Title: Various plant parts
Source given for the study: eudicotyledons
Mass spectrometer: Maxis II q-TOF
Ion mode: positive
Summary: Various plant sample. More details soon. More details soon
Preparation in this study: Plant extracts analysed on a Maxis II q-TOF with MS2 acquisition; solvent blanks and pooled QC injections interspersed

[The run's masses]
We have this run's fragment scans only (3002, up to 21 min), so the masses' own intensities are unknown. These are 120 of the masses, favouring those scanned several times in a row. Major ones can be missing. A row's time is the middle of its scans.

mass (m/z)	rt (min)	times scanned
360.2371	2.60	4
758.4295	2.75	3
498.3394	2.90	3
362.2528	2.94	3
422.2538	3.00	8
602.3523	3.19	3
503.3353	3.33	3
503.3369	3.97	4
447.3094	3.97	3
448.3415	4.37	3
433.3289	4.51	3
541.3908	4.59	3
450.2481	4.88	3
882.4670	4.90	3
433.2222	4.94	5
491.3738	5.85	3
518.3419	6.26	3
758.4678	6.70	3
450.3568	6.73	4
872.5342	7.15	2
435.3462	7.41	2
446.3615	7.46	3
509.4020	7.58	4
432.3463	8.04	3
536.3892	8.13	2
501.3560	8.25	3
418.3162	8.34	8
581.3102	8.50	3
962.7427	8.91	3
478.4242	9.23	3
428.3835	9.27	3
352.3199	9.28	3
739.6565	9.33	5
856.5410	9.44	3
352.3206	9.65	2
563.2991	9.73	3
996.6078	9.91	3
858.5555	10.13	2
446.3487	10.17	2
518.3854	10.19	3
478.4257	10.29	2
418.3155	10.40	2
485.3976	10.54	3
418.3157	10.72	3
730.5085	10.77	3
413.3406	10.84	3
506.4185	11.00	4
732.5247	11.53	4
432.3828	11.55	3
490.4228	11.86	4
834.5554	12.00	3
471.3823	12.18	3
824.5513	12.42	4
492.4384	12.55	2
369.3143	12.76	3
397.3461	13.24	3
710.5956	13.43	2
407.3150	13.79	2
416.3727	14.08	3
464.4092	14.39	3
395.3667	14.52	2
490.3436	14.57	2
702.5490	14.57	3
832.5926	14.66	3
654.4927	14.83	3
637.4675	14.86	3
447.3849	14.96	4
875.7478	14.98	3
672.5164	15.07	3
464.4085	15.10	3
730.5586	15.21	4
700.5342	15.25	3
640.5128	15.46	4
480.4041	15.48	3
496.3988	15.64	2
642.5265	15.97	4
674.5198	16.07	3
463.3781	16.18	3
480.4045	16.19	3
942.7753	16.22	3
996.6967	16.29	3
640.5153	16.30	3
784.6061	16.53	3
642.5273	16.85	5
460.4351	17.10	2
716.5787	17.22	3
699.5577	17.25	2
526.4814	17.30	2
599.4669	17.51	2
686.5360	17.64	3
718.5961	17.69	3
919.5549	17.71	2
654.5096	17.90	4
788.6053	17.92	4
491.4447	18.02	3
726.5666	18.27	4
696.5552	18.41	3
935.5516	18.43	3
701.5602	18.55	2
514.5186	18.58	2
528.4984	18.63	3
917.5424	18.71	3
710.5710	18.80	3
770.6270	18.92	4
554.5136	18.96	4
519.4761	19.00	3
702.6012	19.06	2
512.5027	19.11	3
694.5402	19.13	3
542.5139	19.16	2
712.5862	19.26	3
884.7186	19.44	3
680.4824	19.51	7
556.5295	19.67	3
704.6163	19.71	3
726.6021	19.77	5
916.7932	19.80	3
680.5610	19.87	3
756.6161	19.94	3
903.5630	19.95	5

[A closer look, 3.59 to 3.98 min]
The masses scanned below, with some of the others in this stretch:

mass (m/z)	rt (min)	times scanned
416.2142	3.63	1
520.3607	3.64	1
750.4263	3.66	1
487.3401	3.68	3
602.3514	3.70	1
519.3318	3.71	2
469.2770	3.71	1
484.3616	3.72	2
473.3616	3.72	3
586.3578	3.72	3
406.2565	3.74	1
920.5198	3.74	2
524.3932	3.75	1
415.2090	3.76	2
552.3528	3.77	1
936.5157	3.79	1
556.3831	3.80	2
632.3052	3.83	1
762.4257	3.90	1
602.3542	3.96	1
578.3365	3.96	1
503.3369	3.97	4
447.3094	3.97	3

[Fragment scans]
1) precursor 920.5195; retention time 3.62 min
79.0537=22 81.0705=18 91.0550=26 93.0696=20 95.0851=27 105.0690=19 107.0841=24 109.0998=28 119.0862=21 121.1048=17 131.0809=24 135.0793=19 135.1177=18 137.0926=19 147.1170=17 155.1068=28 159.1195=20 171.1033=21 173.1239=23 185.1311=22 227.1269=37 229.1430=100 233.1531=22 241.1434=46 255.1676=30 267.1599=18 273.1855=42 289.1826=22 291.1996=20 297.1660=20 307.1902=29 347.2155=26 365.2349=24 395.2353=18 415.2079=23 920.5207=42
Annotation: By mass alone: 81.0705 C6H9+. No confident formula. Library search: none.

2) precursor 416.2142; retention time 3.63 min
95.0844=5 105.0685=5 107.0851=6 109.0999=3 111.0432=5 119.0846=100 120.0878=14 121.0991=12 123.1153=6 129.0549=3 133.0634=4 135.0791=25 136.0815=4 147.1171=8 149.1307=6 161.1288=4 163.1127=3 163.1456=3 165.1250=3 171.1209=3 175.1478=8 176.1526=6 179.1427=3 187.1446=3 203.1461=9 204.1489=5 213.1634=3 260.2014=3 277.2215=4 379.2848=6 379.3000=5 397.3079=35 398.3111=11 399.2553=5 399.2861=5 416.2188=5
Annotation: Tentative composition C24H31O6+. The selected precursor is its M+1 isotope peak.

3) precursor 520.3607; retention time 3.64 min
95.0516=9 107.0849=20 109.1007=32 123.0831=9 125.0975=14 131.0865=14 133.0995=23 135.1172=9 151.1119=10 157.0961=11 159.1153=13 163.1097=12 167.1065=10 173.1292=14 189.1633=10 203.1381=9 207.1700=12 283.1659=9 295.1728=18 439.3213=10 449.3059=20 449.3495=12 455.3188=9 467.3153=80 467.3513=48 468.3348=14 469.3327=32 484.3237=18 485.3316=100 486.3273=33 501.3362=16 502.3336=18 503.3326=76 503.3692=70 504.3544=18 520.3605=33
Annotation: Mass differences fit NH3 to 503.3326. By mass alone: 125.0975 C8H13O+. No confident formula. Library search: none.

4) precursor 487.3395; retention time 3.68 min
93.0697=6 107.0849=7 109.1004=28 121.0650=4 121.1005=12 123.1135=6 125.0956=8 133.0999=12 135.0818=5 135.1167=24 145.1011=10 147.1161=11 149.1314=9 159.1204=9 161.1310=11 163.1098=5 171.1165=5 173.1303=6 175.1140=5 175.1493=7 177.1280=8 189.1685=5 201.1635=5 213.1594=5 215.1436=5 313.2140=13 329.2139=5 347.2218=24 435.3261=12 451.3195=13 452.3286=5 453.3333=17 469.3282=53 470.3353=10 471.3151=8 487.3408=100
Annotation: Ion formula C30H47O5+; adduct and structure open.
Peaks: 487.3408 = C30H47O5+ precursor; 471.3151 = C29H43O5+ loss of CH4; 469.3282 = C30H45O4+ loss of H2O; 451.3195 = C30H43O3+ loss of 2 H2O; 347.2218 = C21H31O4+; 329.2139 = C21H29O3+; 313.2140 = C21H29O2+; 215.1436 = C15H19O+; 201.1635 = C15H21+; 177.1280 = C12H17O+; 173.1303 = C13H17+; 171.1165 = C13H15+; 163.1098 = C11H15O+; 145.1011 = C11H13+; 135.0818 = C9H11O+; 125.0956 = C8H13O+; 121.0650 = C8H9O+; 109.1004 = C8H13+; 107.0849 = C8H11+; 93.0697 = C7H9+

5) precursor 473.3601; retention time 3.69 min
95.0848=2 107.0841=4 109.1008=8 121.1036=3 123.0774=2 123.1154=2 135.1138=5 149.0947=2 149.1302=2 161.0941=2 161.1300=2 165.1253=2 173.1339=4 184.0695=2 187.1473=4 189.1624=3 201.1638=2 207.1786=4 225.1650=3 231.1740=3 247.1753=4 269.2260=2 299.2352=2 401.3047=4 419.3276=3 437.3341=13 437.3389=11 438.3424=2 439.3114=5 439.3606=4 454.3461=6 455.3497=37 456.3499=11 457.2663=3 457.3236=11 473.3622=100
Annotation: Tentative composition C30H49O4+.
Peaks: 473.3622 = C30H49O4+ precursor; 455.3497 = C30H47O3+ loss of H2O; 437.3389 = C30H45O2+ loss of 2 H2O; 419.3276 = C30H43O+ loss of 3 H2O; 401.3047 = C26H41O3+ loss of C4H8O; 299.2352 = C21H31O+; 269.2260 = C20H29+; 231.1740 = C16H23O+; 225.1650 = C17H21+; 201.1638 = C15H21+; 189.1624 = C14H21+; 187.1473 = C14H19+; 173.1339 = C13H17+; 165.1253 = C11H17O+; 161.0941 = C11H13O+; 149.0947 = C10H13O+; 109.1008 = C8H13+; 107.0841 = C8H11+; 95.0848 = C7H11+

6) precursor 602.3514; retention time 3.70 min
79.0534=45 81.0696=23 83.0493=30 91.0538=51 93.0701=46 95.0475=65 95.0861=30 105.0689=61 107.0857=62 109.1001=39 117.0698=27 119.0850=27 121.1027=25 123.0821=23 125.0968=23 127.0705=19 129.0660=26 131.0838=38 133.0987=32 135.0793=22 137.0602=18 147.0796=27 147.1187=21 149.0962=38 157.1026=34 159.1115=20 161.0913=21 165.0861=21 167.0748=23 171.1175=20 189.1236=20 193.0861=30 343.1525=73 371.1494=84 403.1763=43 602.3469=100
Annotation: By mass alone: 95.0861 C7H11+. No confident formula. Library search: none.

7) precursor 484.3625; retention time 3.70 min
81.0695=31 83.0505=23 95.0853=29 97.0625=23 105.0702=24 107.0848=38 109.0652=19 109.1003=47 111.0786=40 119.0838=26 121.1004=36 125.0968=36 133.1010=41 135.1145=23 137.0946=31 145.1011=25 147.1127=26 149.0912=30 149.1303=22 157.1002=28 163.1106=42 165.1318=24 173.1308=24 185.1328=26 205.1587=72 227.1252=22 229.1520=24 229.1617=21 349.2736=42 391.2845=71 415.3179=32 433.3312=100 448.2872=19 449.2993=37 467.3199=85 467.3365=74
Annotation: Tentative composition C27H50NO6+.
Peaks: 467.3365 = C27H47O6+ loss of NH3; 391.2845 = C24H39O4+; 349.2736 = C22H37O3+; 227.1252 = C12H19O4+; 205.1587 = C14H21O+; 185.1328 = C14H17+; 173.1308 = C13H17+; 163.1106 = C11H15O+; 157.1002 = C12H13+; 145.1011 = C11H13+; 137.0946 = C9H13O+; 125.0968 = C8H13O+; 119.0838 = C9H11+; 111.0786 = C7H11O+; 109.1003 = C8H13+; 109.0652 = C7H9O+; 107.0848 = C8H11+; 105.0702 = C8H9+; 95.0853 = C7H11+; 83.0505 = C5H7O+; 81.0695 = C6H9+

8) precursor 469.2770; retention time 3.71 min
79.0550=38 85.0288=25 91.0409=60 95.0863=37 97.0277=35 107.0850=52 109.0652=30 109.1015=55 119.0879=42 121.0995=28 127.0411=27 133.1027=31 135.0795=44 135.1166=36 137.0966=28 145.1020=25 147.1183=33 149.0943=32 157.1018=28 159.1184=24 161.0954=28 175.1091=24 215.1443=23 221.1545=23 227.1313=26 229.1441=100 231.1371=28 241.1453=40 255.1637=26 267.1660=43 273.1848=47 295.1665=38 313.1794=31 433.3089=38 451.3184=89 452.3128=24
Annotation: Tentative composition C25H41O8+. This scan alone may not settle the call.
Peaks: 273.1848 = C18H25O2+; 241.1453 = C13H21O4+; 231.1371 = C15H19O2+; 229.1441 = C12H21O4+; 221.1545 = C14H21O2+; 215.1443 = C15H19O+; 161.0954 = C11H13O+; 157.1018 = C12H13+; 149.0943 = C10H13O+; 145.1020 = C11H13+; 137.0966 = C9H13O+; 135.0795 = C9H11O+; 109.1015 = C8H13+; 109.0652 = C7H9O+; 107.0850 = C8H11+; 97.0277 = C5H5O2+; 95.0863 = C7H11+; 85.0288 = C4H5O2+; 79.0550 = C6H7+

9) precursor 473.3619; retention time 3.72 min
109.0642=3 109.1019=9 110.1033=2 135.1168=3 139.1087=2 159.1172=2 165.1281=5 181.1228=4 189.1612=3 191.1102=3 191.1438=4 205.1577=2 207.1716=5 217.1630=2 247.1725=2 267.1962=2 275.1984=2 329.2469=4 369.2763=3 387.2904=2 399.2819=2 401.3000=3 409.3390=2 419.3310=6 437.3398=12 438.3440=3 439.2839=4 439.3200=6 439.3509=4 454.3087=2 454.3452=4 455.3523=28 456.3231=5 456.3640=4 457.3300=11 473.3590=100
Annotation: Ion formula C30H49O4+; adduct and structure open.
Peaks: 473.3590 = C30H49O4+ precursor; 457.3300 = C29H45O4+ loss of CH4; 455.3523 = C30H47O3+ loss of H2O; 439.3200 = C29H43O3+; 437.3398 = C30H45O2+ loss of 2 H2O; 419.3310 = C30H43O+ loss of 3 H2O; 401.3000 = C26H41O3+ loss of C4H8O; 387.2904 = C25H39O3+ loss of C5H10O; 369.2763 = C25H37O2+; 329.2469 = C22H33O2+; 275.1984 = C18H27O2+; 267.1962 = C16H27O3+; 207.1716 = C14H23O+; 205.1577 = C14H21O+; 191.1438 = C13H19O+; 189.1612 = C14H21+; 181.1228 = C11H17O2+; 165.1281 = C11H17O+; 109.1019 = C8H13+; 109.0642 = C7H9O+

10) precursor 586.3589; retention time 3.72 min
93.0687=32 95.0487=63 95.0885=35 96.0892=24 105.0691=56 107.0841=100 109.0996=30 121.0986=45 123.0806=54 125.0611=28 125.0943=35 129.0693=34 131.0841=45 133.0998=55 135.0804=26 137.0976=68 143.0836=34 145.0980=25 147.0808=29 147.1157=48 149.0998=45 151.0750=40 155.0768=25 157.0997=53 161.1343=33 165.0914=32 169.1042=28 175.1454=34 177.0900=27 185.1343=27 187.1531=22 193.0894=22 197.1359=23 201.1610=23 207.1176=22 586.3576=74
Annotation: Tentative composition C30H52NO10+. This scan alone may not settle the call.
Peaks: 586.3576 = C30H52NO10+ precursor; 207.1176 = C16H15+; 201.1610 = C15H21+; 177.0900 = C11H13O2+; 165.0914 = C10H13O2+; 157.0997 = C12H13+; 151.0750 = C9H11O2+; 147.0808 = C10H11O+; 143.0836 = C11H11+; 137.0976 = C9H13O+; 135.0804 = C9H11O+; 131.0841 = C10H11+; 129.0693 = C10H9+; 125.0943 = C8H13O+; 125.0611 = C7H9O2+; 123.0806 = C8H11O+; 109.0996 = C8H13+; 107.0841 = C8H11+; 105.0691 = C8H9+; 95.0487 = C6H7O+; 93.0687 = C7H9+

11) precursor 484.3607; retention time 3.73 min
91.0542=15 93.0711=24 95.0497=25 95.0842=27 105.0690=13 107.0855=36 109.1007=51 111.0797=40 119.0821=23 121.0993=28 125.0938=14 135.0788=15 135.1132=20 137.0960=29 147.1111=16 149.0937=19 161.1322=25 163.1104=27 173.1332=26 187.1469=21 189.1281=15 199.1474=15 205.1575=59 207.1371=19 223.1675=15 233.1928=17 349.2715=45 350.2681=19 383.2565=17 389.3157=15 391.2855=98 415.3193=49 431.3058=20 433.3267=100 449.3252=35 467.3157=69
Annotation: Mass differences fit H2O + NH3 to 449.3252. By mass alone: 93.0711 C7H9+. No confident formula. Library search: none.

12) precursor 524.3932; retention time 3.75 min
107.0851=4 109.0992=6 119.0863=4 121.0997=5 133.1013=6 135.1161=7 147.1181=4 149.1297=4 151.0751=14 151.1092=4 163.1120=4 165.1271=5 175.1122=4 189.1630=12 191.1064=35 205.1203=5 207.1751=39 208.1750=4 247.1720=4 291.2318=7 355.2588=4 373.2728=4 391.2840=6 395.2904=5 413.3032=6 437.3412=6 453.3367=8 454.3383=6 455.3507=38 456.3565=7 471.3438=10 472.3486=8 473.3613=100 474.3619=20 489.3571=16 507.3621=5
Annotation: Ion C30H54NO6+, likely [M+NH4]+ of C30H50O6; structure open.

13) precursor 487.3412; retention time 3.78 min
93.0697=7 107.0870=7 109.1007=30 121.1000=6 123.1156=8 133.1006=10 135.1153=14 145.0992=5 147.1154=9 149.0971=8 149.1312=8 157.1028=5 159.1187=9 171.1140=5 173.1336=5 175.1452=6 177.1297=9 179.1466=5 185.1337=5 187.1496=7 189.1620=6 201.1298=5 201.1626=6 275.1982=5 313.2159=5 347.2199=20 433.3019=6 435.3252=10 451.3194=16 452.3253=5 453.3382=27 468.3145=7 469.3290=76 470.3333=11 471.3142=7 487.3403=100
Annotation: Ion formula C30H47O5+; adduct and structure open.
Peaks: 487.3403 = C30H47O5+ precursor; 471.3142 = C29H43O5+ loss of CH4; 469.3290 = C30H45O4+ loss of H2O; 451.3194 = C30H43O3+ loss of 2 H2O; 347.2199 = C21H31O4+; 313.2159 = C21H29O2+; 275.1982 = C18H27O2+; 201.1626 = C15H21+; 189.1620 = C14H21+; 187.1496 = C14H19+; 185.1337 = C14H17+; 173.1336 = C13H17+; 157.1028 = C12H13+; 149.0971 = C10H13O+; 145.0992 = C11H13+; 109.1007 = C8H13+; 107.0870 = C8H11+; 93.0697 = C7H9+

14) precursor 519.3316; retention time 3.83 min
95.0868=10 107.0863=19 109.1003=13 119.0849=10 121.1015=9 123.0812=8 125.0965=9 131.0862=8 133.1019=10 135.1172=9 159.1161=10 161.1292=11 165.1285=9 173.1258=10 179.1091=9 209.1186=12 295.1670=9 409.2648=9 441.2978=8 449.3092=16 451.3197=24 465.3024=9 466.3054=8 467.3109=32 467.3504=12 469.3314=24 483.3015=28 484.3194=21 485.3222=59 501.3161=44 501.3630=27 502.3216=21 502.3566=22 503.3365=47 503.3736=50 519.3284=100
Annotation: Mass differences fit H2O to 501.3161, 3 H2O to 465.3024. By mass alone: 107.0863 C8H11+, 95.0868 C7H11+. No confident formula. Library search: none.

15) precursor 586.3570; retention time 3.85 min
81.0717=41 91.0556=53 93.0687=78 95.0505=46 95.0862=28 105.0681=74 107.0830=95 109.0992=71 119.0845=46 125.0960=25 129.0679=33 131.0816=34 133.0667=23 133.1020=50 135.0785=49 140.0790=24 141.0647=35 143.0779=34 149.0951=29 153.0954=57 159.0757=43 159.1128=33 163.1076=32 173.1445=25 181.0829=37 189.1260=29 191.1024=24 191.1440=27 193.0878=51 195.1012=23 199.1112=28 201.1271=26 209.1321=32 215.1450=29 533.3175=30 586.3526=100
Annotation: Tentative composition C30H52NO10+. This scan alone may not settle the call.
Peaks: 586.3526 = C30H52NO10+ precursor; 215.1450 = C15H19O+; 209.1321 = C16H17+; 201.1271 = C14H17O+; 199.1112 = C14H15O+; 195.1012 = C11H15O3+; 191.1440 = C13H19O+; 189.1260 = C13H17O+; 149.0951 = C10H13O+; 135.0785 = C9H11O+; 129.0679 = C10H9+; 125.0960 = C8H13O+; 119.0845 = C9H11+; 109.0992 = C8H13+; 105.0681 = C8H9+; 95.0862 = C7H11+; 95.0505 = C6H7O+; 93.0687 = C7H9+; 91.0556 = C7H7+

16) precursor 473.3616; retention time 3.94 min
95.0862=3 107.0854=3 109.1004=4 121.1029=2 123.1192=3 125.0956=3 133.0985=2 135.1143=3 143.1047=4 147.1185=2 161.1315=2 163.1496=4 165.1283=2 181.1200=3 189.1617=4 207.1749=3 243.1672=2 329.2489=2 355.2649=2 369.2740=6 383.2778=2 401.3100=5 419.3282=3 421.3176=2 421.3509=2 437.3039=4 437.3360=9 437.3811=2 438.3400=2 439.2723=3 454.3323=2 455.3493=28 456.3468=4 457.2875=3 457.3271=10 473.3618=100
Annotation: Ion formula C30H49O4+; adduct and structure open.
Peaks: 473.3618 = C30H49O4+ precursor; 457.3271 = C29H45O4+ loss of CH4; 455.3493 = C30H47O3+ loss of H2O; 437.3360 = C30H45O2+ loss of 2 H2O; 419.3282 = C30H43O+ loss of 3 H2O; 369.2740 = C25H37O2+; 355.2649 = C24H35O2+; 329.2489 = C22H33O2+; 207.1749 = C14H23O+; 189.1617 = C14H21+; 181.1200 = C11H17O2+; 165.1283 = C11H17O+; 143.1047 = C8H15O2+; 125.0956 = C8H13O+; 109.1004 = C8H13+; 107.0854 = C8H11+; 95.0862 = C7H11+

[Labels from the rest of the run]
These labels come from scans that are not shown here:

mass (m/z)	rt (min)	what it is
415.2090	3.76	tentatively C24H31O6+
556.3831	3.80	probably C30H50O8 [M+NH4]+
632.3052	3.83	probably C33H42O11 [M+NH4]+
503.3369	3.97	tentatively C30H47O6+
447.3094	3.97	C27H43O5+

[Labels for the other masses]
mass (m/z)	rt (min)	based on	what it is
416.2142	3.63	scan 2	perhaps an isotope peak of C24H31O6+
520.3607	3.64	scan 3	unassigned
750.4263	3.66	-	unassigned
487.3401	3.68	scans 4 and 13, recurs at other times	C30H47O5+ (perhaps background, or a peak's tail)
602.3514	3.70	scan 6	unassigned
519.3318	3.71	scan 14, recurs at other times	unassigned (perhaps background, or a peak's tail)
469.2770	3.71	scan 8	tentatively C25H41O8+
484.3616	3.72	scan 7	tentatively C27H50NO6+
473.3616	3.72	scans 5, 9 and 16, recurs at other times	tentatively C30H49O4+ (perhaps background, or a peak's tail)
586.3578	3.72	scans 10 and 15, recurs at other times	tentatively C30H52NO10+ (perhaps background, or a peak's tail)
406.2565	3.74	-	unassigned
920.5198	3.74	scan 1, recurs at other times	unassigned (perhaps background, or a peak's tail)
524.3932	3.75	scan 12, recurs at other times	probably C30H50O6 [M+NH4]+ (perhaps background, or a peak's tail)
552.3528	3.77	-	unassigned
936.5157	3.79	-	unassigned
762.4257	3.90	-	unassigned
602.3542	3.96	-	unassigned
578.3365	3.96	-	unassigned